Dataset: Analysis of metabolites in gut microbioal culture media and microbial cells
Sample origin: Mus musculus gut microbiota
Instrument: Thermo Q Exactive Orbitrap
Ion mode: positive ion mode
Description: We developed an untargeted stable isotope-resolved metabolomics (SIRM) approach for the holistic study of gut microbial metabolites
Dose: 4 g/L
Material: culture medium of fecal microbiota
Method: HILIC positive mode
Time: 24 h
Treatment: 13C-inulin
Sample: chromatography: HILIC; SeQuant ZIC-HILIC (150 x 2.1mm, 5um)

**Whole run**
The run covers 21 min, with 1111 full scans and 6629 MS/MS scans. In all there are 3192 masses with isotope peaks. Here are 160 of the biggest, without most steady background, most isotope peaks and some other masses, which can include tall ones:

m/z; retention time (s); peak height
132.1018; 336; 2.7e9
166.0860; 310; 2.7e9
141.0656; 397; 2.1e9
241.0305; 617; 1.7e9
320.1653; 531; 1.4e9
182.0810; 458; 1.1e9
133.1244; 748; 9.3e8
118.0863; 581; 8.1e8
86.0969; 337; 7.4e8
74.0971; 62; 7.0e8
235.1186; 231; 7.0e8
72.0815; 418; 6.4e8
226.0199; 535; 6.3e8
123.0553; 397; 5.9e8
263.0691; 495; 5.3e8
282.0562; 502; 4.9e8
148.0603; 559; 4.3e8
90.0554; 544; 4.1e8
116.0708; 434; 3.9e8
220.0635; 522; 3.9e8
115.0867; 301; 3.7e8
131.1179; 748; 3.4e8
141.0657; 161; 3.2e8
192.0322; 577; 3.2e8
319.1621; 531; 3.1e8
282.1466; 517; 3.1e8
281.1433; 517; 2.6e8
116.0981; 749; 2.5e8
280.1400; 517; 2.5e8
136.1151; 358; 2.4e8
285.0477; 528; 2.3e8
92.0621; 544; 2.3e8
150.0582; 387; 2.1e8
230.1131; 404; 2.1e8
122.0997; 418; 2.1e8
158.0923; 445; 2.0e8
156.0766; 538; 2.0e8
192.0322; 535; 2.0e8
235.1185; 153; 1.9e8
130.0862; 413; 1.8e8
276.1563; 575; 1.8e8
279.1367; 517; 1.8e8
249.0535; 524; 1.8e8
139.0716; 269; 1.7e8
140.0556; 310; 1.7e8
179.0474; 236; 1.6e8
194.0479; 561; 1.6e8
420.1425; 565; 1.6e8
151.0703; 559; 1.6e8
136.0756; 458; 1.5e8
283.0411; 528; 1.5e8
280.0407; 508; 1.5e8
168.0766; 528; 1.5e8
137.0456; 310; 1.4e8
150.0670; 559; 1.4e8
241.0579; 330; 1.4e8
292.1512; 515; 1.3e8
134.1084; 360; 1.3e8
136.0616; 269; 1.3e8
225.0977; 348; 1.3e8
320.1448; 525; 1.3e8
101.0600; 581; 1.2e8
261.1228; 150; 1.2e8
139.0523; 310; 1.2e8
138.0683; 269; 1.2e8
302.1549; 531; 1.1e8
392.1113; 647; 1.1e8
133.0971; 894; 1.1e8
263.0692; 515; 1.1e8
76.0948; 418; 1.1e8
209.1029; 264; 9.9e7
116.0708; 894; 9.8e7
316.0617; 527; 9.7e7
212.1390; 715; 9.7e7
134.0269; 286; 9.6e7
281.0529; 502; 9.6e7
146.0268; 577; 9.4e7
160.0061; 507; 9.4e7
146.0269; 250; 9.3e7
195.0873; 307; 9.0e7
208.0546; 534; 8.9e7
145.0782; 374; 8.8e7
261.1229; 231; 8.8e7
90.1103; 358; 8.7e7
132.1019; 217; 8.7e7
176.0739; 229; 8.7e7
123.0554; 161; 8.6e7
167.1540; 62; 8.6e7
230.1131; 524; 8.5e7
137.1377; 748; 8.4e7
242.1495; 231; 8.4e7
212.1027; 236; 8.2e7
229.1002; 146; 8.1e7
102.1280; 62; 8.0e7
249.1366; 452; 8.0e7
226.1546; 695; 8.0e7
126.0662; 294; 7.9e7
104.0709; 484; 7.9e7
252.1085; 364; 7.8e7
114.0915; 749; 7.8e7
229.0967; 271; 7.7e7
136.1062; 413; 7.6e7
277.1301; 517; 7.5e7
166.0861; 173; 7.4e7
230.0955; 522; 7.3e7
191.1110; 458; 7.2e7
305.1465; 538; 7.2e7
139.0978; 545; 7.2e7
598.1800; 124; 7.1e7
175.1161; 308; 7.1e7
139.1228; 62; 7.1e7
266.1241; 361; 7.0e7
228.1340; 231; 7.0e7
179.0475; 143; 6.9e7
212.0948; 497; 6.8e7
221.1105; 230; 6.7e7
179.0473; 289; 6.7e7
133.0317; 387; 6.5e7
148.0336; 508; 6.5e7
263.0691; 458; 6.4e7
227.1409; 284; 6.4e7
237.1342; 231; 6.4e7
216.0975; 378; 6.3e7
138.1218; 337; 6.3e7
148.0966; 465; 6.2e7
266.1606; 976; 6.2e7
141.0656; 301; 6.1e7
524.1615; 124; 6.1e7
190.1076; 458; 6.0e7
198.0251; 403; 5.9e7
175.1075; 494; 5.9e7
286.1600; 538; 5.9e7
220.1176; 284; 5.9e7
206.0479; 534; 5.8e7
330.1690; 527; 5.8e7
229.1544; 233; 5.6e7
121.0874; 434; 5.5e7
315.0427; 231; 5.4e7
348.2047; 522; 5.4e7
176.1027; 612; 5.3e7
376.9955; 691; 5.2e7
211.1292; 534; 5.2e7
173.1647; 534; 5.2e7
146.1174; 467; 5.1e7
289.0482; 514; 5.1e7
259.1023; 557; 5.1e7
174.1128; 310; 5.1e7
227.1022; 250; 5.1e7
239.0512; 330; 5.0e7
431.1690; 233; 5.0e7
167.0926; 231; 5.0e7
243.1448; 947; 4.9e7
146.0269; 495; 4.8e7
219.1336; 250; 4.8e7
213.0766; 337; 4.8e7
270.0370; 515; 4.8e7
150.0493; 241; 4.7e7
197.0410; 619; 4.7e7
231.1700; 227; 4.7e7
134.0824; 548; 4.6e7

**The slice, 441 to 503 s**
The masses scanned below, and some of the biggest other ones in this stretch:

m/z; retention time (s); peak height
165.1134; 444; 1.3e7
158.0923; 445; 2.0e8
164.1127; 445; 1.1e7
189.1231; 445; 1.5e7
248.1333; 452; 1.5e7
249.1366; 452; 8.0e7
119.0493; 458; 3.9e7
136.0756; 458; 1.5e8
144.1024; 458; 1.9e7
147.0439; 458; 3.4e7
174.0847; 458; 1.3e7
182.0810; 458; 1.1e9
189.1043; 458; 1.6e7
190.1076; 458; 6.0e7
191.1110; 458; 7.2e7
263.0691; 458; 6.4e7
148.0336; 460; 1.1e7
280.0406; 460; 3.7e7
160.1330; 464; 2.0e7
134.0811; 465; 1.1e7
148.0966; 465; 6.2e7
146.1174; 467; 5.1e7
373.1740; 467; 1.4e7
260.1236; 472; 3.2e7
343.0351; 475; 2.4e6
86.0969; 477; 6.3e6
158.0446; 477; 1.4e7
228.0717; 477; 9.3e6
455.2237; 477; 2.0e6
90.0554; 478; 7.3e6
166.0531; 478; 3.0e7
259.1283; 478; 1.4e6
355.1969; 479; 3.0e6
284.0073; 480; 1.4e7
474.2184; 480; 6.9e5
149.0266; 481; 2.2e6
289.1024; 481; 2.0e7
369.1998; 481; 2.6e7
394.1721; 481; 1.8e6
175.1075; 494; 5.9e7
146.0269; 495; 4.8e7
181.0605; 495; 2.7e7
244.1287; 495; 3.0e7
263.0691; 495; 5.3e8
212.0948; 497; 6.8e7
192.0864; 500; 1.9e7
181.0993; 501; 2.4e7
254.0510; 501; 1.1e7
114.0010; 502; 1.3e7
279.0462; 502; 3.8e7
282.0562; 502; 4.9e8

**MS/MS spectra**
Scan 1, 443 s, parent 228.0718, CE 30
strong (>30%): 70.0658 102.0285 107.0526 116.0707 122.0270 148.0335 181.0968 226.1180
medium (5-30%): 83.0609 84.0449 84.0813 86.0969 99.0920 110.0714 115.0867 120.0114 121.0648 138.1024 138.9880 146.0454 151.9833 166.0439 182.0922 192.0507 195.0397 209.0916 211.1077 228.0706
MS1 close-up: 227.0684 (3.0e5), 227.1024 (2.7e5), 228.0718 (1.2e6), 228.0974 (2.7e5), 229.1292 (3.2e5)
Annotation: Neutral losses: 2 H2O to 192.0507.

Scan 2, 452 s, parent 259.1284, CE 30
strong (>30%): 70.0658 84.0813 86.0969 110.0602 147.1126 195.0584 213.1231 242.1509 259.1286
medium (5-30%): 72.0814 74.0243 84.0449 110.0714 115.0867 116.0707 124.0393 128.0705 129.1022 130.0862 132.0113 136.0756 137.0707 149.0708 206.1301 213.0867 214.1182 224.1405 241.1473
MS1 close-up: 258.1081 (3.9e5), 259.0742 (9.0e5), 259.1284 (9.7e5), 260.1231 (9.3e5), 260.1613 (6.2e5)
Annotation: Tentative composition C11H19N2O5+. Class: Carboxylic acids and derivatives. The spectrum may be mixed.
Fragment ions:
  259.1286 C11H19N2O5+ precursor
  213.1231 C10H17N2O3+ loss of CH2O2
  213.0867 C9H13N2O4+ loss of C2H6O
  149.0708 C8H9N2O+
  147.1126 C6H15N2O2+
  137.0707 C7H9N2O+
  136.0756 C8H10NO+
  130.0862 C6H12NO2+
  129.1022 C6H13N2O+
  128.0705 C6H10NO2+
  124.0393 C6H6NO2+
  116.0707 C5H10NO2+
  115.0867 C5H11N2O+
  110.0602 C6H8NO+
  86.0969 C5H12N+
  84.0813 C5H10N+
  84.0449 C4H6NO+
  74.0243 C2H4NO2+
  72.0814 C4H10N+
  70.0658 C4H8N+

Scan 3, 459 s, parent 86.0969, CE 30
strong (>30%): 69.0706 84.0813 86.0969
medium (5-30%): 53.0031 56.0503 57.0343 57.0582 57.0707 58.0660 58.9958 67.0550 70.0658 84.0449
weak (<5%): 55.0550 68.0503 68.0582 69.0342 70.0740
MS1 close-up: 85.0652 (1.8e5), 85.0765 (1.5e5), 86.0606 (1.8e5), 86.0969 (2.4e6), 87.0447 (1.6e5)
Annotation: Likely formula C5H11N ([M+H]+, ion C5H12N+).
Fragment ions:
  86.0969 C5H12N+ precursor
  70.0658 C4H8N+ loss of CH4
  69.0706 C5H9+ loss of NH3
  58.0660 C3H8N+ loss of C2H4
  57.0707 C4H9+ loss of CH3N
  56.0503 C3H6N+ loss of C2H6
Chance of each structure for C5H11N [M+H]+:
  Piperidine, C1CCNCC1 (19%)
  Cyclopentylamine, NC1CCCC1 (6%)
  other (75%)

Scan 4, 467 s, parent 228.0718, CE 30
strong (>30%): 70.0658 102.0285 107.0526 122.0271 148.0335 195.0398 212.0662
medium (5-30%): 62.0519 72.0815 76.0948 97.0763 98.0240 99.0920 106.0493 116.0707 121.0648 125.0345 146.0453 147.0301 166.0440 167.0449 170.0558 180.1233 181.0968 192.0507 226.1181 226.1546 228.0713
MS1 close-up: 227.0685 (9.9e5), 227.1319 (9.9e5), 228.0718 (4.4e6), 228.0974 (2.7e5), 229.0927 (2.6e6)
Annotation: Neutral losses: 2 H2O to 192.0507. Fragments with one fitting formula: 170.0558 C6H8N3O3+, 125.0345 C5H5N2O2+.

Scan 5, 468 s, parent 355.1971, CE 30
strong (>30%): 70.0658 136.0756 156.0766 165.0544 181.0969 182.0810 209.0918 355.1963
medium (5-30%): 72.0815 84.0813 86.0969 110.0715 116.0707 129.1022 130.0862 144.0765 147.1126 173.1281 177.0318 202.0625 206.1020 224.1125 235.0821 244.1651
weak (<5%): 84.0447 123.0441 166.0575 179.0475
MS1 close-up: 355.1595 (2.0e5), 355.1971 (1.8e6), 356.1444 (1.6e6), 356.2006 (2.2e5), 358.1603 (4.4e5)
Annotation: [M+H]+ of C16H26N4O5; a weak lead is PyroGlu-Pro-Lys, NCCCCC(NC(=O)C1CCCN1C(=O)C1CCC(=O)N1)C(=O)O or something close to it.
Fragment ions:
  355.1963 C16H27N4O5+ precursor
  244.1651 C11H22N3O3+
  209.0918 C10H13N2O3+
  206.1020 C8H16NO5+
  182.0810 C9H12NO3+
  181.0969 C9H13N2O2+
  173.1281 C8H17N2O2+
  165.0544 C9H9O3+
  156.0766 C6H10N3O2+
  147.1126 C6H15N2O2+
  144.0765 C5H10N3O2+
  136.0756 C8H10NO+
  130.0862 C6H12NO2+
  129.1022 C6H13N2O+
  123.0441 C7H7O2+
  116.0707 C5H10NO2+
  110.0715 C5H8N3+
  86.0969 C5H12N+
  84.0813 C5H10N+
  84.0447 C4H6NO+
  72.0815 C4H10N+
  70.0658 C4H8N+
Chance of each structure for C16H26N4O5 [M+H]+:
  PyroGlu-Pro-Lys, NCCCCC(NC(=O)C1CCCN1C(=O)C1CCC(=O)N1)C(=O)O (43%)
  C=CC(=O)NCC(=O)N1CCCC1C(=O)NC(CCCCN)C(=O)O (in silico) (4%)
  other (53%)

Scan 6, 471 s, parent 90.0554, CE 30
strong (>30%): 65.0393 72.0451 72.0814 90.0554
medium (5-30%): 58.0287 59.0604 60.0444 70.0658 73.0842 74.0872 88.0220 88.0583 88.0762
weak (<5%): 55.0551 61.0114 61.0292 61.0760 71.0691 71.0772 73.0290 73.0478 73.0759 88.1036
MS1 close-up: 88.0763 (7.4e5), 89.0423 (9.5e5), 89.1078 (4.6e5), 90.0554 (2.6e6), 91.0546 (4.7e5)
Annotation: Likely formula C3H7NO2 ([M+H]+, ion C3H8NO2+). Much of the strong signal is not assigned to this ion.

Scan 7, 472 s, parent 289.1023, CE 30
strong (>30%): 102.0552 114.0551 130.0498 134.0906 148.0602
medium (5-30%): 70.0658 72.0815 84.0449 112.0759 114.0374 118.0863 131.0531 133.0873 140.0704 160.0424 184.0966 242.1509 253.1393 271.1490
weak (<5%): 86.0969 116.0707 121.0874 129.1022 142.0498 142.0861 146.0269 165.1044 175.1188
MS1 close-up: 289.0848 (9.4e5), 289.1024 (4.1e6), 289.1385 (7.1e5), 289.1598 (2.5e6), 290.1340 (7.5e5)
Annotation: Likely formula C11H16N2O7 ([M+H]+, ion C11H17N2O7+). Class: Carboxylic acids and derivatives. The spectrum may be mixed.
Fragment ions:
  184.0966 C9H14NO3+
  148.0602 C5H10NO4+
  142.0498 C6H8NO3+
  140.0704 C7H10NO2+
  130.0498 C5H8NO3+
  118.0863 C5H12NO2+
  116.0707 C5H10NO2+
  114.0551 C5H8NO2+
  112.0759 C6H10NO+
  102.0552 C4H8NO2+
  86.0969 C5H12N+
  84.0449 C4H6NO+
  72.0815 C4H10N+
  70.0658 C4H8N+

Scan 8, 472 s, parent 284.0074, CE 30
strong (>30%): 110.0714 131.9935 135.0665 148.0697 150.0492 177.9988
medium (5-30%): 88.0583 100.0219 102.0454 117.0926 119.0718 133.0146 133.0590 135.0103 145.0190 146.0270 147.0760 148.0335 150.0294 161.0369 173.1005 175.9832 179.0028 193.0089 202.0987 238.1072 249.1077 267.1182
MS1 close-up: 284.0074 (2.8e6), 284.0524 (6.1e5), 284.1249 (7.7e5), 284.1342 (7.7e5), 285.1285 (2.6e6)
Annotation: Fragments with one fitting formula: 150.0294 C6H4N3O2+.

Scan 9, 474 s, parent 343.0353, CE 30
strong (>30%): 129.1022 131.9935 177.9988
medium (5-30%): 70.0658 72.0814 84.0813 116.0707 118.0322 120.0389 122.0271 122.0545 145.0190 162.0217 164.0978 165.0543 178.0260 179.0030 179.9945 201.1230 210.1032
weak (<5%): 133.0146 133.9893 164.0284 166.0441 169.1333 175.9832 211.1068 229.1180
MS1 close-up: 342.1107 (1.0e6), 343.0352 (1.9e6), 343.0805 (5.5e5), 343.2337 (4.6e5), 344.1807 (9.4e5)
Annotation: Fragments with one fitting formula: 129.1022 C6H13N2O+, 116.0707 C5H10NO2+, 84.0813 C5H10N+, 72.0814 C4H10N+, 70.0658 C4H8N+. Commonly read as 70.0658 (proline immonium), though other structures fit.

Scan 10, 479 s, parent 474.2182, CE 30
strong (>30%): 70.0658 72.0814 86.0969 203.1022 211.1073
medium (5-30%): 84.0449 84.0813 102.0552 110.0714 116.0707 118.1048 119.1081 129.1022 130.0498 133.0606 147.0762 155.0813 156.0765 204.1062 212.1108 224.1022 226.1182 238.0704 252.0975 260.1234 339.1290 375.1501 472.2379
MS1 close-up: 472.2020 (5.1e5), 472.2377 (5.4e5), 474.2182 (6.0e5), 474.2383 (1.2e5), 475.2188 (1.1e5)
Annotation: Fragments with one fitting formula: 156.0765 C6H10N3O2+, 155.0813 C7H11N2O2+, 147.0762 C5H11N2O3+, 130.0498 C5H8NO3+, 129.1022 C6H13N2O+, 116.0707 C5H10NO2+, 110.0714 C5H8N3+, 102.0552 C4H8NO2+, 86.0969 C5H12N+, 84.0813 C5H10N+, 84.0449 C4H6NO+, 72.0814 C4H10N+, 70.0658 C4H8N+. Commonly read as 86.0969 (leucine or isoleucine immonium), 84.0813 (lysine or pipecolate immonium), 70.0658 (proline immonium), though other structures fit.

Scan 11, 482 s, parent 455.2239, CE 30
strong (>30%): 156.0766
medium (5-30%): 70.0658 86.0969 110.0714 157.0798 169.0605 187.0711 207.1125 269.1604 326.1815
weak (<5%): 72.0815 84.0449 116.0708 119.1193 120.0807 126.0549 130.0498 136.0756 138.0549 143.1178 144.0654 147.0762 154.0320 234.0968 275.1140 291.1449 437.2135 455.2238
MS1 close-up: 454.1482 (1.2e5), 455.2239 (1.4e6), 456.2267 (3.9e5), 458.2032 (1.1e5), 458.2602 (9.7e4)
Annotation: Likely formula C19H30N6O7 ([M+H]+, ion C19H31N6O7+).
Fragment ions:
  455.2238 C19H31N6O7+ precursor
  326.1815 C14H24N5O4+
  207.1125 C11H15N2O2+
  187.0711 C7H11N2O4+
  169.0605 C7H9N2O3+
  156.0766 C6H10N3O2+
  110.0714 C5H8N3+
  86.0969 C5H12N+
  70.0658 C4H8N+

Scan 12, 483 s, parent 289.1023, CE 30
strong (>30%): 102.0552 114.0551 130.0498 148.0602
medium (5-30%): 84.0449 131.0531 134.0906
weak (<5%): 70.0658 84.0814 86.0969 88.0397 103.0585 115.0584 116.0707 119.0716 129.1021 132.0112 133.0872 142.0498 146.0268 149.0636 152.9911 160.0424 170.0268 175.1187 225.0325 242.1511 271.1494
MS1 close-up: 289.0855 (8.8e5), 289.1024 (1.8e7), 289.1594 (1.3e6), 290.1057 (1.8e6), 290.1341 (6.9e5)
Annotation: Likely formula C11H16N2O7 ([M+H]+, ion C11H17N2O7+). Class: Carboxylic acids and derivatives.
Fragment ions:
  148.0602 C5H10NO4+
  142.0498 C6H8NO3+
  130.0498 C5H8NO3+
  114.0551 C5H8NO2+
  102.0552 C4H8NO2+
  84.0449 C4H6NO+

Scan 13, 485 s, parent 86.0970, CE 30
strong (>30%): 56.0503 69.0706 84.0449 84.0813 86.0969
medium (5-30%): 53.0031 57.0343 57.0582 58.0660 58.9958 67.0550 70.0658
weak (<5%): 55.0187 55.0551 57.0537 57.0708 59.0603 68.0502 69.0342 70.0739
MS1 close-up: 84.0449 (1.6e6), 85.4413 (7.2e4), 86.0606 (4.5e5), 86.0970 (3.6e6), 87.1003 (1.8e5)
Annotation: Likely formula C5H11N ([M+H]+, ion C5H12N+).

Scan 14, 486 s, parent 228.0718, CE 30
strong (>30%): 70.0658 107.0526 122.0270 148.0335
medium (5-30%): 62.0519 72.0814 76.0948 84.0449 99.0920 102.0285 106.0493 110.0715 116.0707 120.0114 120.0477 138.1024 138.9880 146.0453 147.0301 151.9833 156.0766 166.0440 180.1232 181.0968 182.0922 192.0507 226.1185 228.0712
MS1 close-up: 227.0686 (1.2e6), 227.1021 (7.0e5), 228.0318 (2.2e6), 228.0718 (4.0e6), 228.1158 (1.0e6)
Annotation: Fragments with one fitting formula: 156.0766 C6H10N3O2+. The spectrum may be mixed.

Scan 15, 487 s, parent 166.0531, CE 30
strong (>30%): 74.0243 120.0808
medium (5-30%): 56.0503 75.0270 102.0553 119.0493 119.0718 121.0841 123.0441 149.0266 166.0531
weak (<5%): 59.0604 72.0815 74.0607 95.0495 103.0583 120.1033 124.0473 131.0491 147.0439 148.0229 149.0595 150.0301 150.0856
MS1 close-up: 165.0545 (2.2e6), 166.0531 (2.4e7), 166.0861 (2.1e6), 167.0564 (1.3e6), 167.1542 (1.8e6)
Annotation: Likely Methionine sulfoxide, C[S+]([O-])CCC(N)C(=O)O (C5H11NO3S, [M+H]+). Class: Carboxylic acids and derivatives.
Fragment ions:
  166.0531 C5H12NO3S+ precursor
  149.0266 C5H9O3S+ loss of NH3
  102.0553 C4H8NO2+ (*CCC(N)C(=O)O)
  74.0243 C2H4NO2+ loss of C3H8OS
  56.0503 C3H6N+
Chance of each structure for C5H11NO3S [M+H]+:
  Methionine sulfoxide, C[S+]([O-])CCC(N)C(=O)O (75%)
  other (25%)

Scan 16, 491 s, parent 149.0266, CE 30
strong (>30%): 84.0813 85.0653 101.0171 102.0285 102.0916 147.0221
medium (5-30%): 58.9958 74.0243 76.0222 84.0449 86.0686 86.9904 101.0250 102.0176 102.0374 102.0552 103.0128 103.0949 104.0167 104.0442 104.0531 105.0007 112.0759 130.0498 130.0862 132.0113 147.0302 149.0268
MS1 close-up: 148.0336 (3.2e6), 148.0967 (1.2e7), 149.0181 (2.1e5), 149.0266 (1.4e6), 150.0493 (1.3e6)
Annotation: Comes out with scan 15, and the two masses fit one molecule, C5H11NO3S, as [M+H]+ there and [M+H-NH3]+ here. Without that clue: Fragments with one fitting formula: 85.0653 C5H9O+, 74.0243 C2H4NO2+. The spectrum may be mixed.

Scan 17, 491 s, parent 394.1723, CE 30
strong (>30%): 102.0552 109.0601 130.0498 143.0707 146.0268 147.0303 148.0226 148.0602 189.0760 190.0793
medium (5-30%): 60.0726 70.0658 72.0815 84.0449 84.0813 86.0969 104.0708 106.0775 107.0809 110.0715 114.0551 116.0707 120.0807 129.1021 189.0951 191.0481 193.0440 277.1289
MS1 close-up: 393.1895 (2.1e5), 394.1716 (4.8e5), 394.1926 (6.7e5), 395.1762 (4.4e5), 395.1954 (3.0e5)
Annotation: Fragments with one fitting formula: 143.0707 C7H11O3+, 130.0498 C5H8NO3+, 129.1021 C6H13N2O+, 120.0807 C8H10N+, 116.0707 C5H10NO2+, 114.0551 C5H8NO2+, 110.0715 C5H8N3+, 104.0708 C4H10NO2+, 102.0552 C4H8NO2+, 86.0969 C5H12N+, 84.0813 C5H10N+, 84.0449 C4H6NO+, 72.0815 C4H10N+, 70.0658 C4H8N+. Commonly read as 120.0807 (phenylalanine immonium), 86.0969 (leucine or isoleucine immonium), 84.0813 (lysine or pipecolate immonium), though other structures fit. The spectrum may be mixed.

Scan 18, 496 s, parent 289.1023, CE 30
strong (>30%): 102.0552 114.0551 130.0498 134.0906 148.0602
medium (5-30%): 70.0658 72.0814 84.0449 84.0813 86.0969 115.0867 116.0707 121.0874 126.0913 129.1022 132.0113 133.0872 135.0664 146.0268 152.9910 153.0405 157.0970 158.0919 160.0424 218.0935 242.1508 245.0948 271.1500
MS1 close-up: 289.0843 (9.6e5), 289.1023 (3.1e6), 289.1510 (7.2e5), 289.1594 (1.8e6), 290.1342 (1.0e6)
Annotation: Likely formula C11H16N2O7 ([M+H]+, ion C11H17N2O7+). Class: Carboxylic acids and derivatives. The spectrum may be mixed.
Fragment ions:
  157.0970 C7H13N2O2+
  153.0405 C4H9O6+
  148.0602 C5H10NO4+
  130.0498 C5H8NO3+
  129.1022 C6H13N2O+
  126.0913 C7H12NO+
  116.0707 C5H10NO2+
  115.0867 C5H11N2O+
  114.0551 C5H8NO2+
  102.0552 C4H8NO2+
  86.0969 C5H12N+
  84.0813 C5H10N+
  84.0449 C4H6NO+
  72.0814 C4H10N+
  70.0658 C4H8N+

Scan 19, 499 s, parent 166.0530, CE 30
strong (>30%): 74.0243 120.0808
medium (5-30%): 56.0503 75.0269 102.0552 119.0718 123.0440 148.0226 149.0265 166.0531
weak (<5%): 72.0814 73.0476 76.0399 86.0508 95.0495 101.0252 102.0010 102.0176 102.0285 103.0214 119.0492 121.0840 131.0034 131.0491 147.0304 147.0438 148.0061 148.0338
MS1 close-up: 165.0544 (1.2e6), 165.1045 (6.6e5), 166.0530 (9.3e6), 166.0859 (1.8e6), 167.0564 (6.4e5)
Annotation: Likely Methionine sulfoxide, C[S+]([O-])CCC(N)C(=O)O (C5H11NO3S, [M+H]+). Class: Carboxylic acids and derivatives.
Fragment ions:
  166.0531 C5H12NO3S+ precursor
  149.0265 C5H9O3S+ loss of NH3
  102.0552 C4H8NO2+ (*CCC(N)C(=O)O)
  74.0243 C2H4NO2+ loss of C3H8OS
  56.0503 C3H6N+
Chance of each structure for C5H11NO3S [M+H]+:
  Methionine sulfoxide, C[S+]([O-])CCC(N)C(=O)O (73%)
  other (27%)

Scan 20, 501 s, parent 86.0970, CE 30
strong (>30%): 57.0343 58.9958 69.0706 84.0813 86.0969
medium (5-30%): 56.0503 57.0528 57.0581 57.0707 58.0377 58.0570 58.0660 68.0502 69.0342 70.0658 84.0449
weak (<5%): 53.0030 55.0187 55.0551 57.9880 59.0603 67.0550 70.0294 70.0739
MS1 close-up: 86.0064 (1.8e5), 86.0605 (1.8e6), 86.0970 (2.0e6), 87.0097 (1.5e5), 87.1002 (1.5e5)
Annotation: Likely formula C5H11N ([M+H]+, ion C5H12N+). The spectrum may be mixed.

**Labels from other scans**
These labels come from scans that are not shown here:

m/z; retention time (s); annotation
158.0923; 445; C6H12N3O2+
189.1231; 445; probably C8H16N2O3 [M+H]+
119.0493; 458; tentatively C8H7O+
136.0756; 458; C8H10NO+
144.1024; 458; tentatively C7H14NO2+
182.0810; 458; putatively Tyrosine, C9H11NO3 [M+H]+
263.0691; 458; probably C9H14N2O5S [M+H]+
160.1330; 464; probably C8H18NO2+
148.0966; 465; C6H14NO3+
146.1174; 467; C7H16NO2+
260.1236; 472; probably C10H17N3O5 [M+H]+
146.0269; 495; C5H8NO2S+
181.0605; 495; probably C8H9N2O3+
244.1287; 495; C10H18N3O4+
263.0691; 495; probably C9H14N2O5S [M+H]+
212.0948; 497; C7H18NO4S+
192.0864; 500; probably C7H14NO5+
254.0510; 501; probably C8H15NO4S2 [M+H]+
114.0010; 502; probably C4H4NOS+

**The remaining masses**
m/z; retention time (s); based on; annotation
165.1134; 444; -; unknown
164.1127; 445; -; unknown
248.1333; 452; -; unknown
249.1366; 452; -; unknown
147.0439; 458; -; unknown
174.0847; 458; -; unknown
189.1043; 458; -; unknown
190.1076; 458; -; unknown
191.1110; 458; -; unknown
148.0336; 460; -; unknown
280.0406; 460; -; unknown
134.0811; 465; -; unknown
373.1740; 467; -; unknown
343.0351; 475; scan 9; unknown
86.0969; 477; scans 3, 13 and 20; probably C5H11N [M+H]+
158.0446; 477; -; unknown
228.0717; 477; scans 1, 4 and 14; unknown
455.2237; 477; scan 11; probably C19H30N6O7 [M+H]+
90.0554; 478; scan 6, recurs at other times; probably C3H7NO2 [M+H]+ (the spectrum may be mixed) (perhaps background, or a peak's tail)
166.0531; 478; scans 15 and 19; likely Methionine sulfoxide, C5H11NO3S [M+H]+
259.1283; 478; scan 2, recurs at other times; tentatively C11H19N2O5+ (the spectrum may be mixed) (perhaps background, or a peak's tail)
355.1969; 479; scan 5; tentatively PyroGlu-Pro-Lys or an isomer, C16H26N4O5 [M+H]+
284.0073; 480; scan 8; unknown
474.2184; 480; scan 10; unknown
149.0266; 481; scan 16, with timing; probably [M+H-NH3]+ of the molecule that gives 166.0531 (likely Methionine sulfoxide)
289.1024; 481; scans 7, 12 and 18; probably C11H16N2O7 [M+H]+ (the spectrum may be mixed)
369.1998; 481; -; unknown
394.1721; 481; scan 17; unknown
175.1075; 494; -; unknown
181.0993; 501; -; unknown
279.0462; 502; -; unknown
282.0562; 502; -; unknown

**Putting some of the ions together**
- At 478 s, 2 masses probably come from one molecule, likely Methionine sulfoxide (C5H11NO3S): 166.0531 [M+H]+ and 149.0266 [M+H-NH3]+.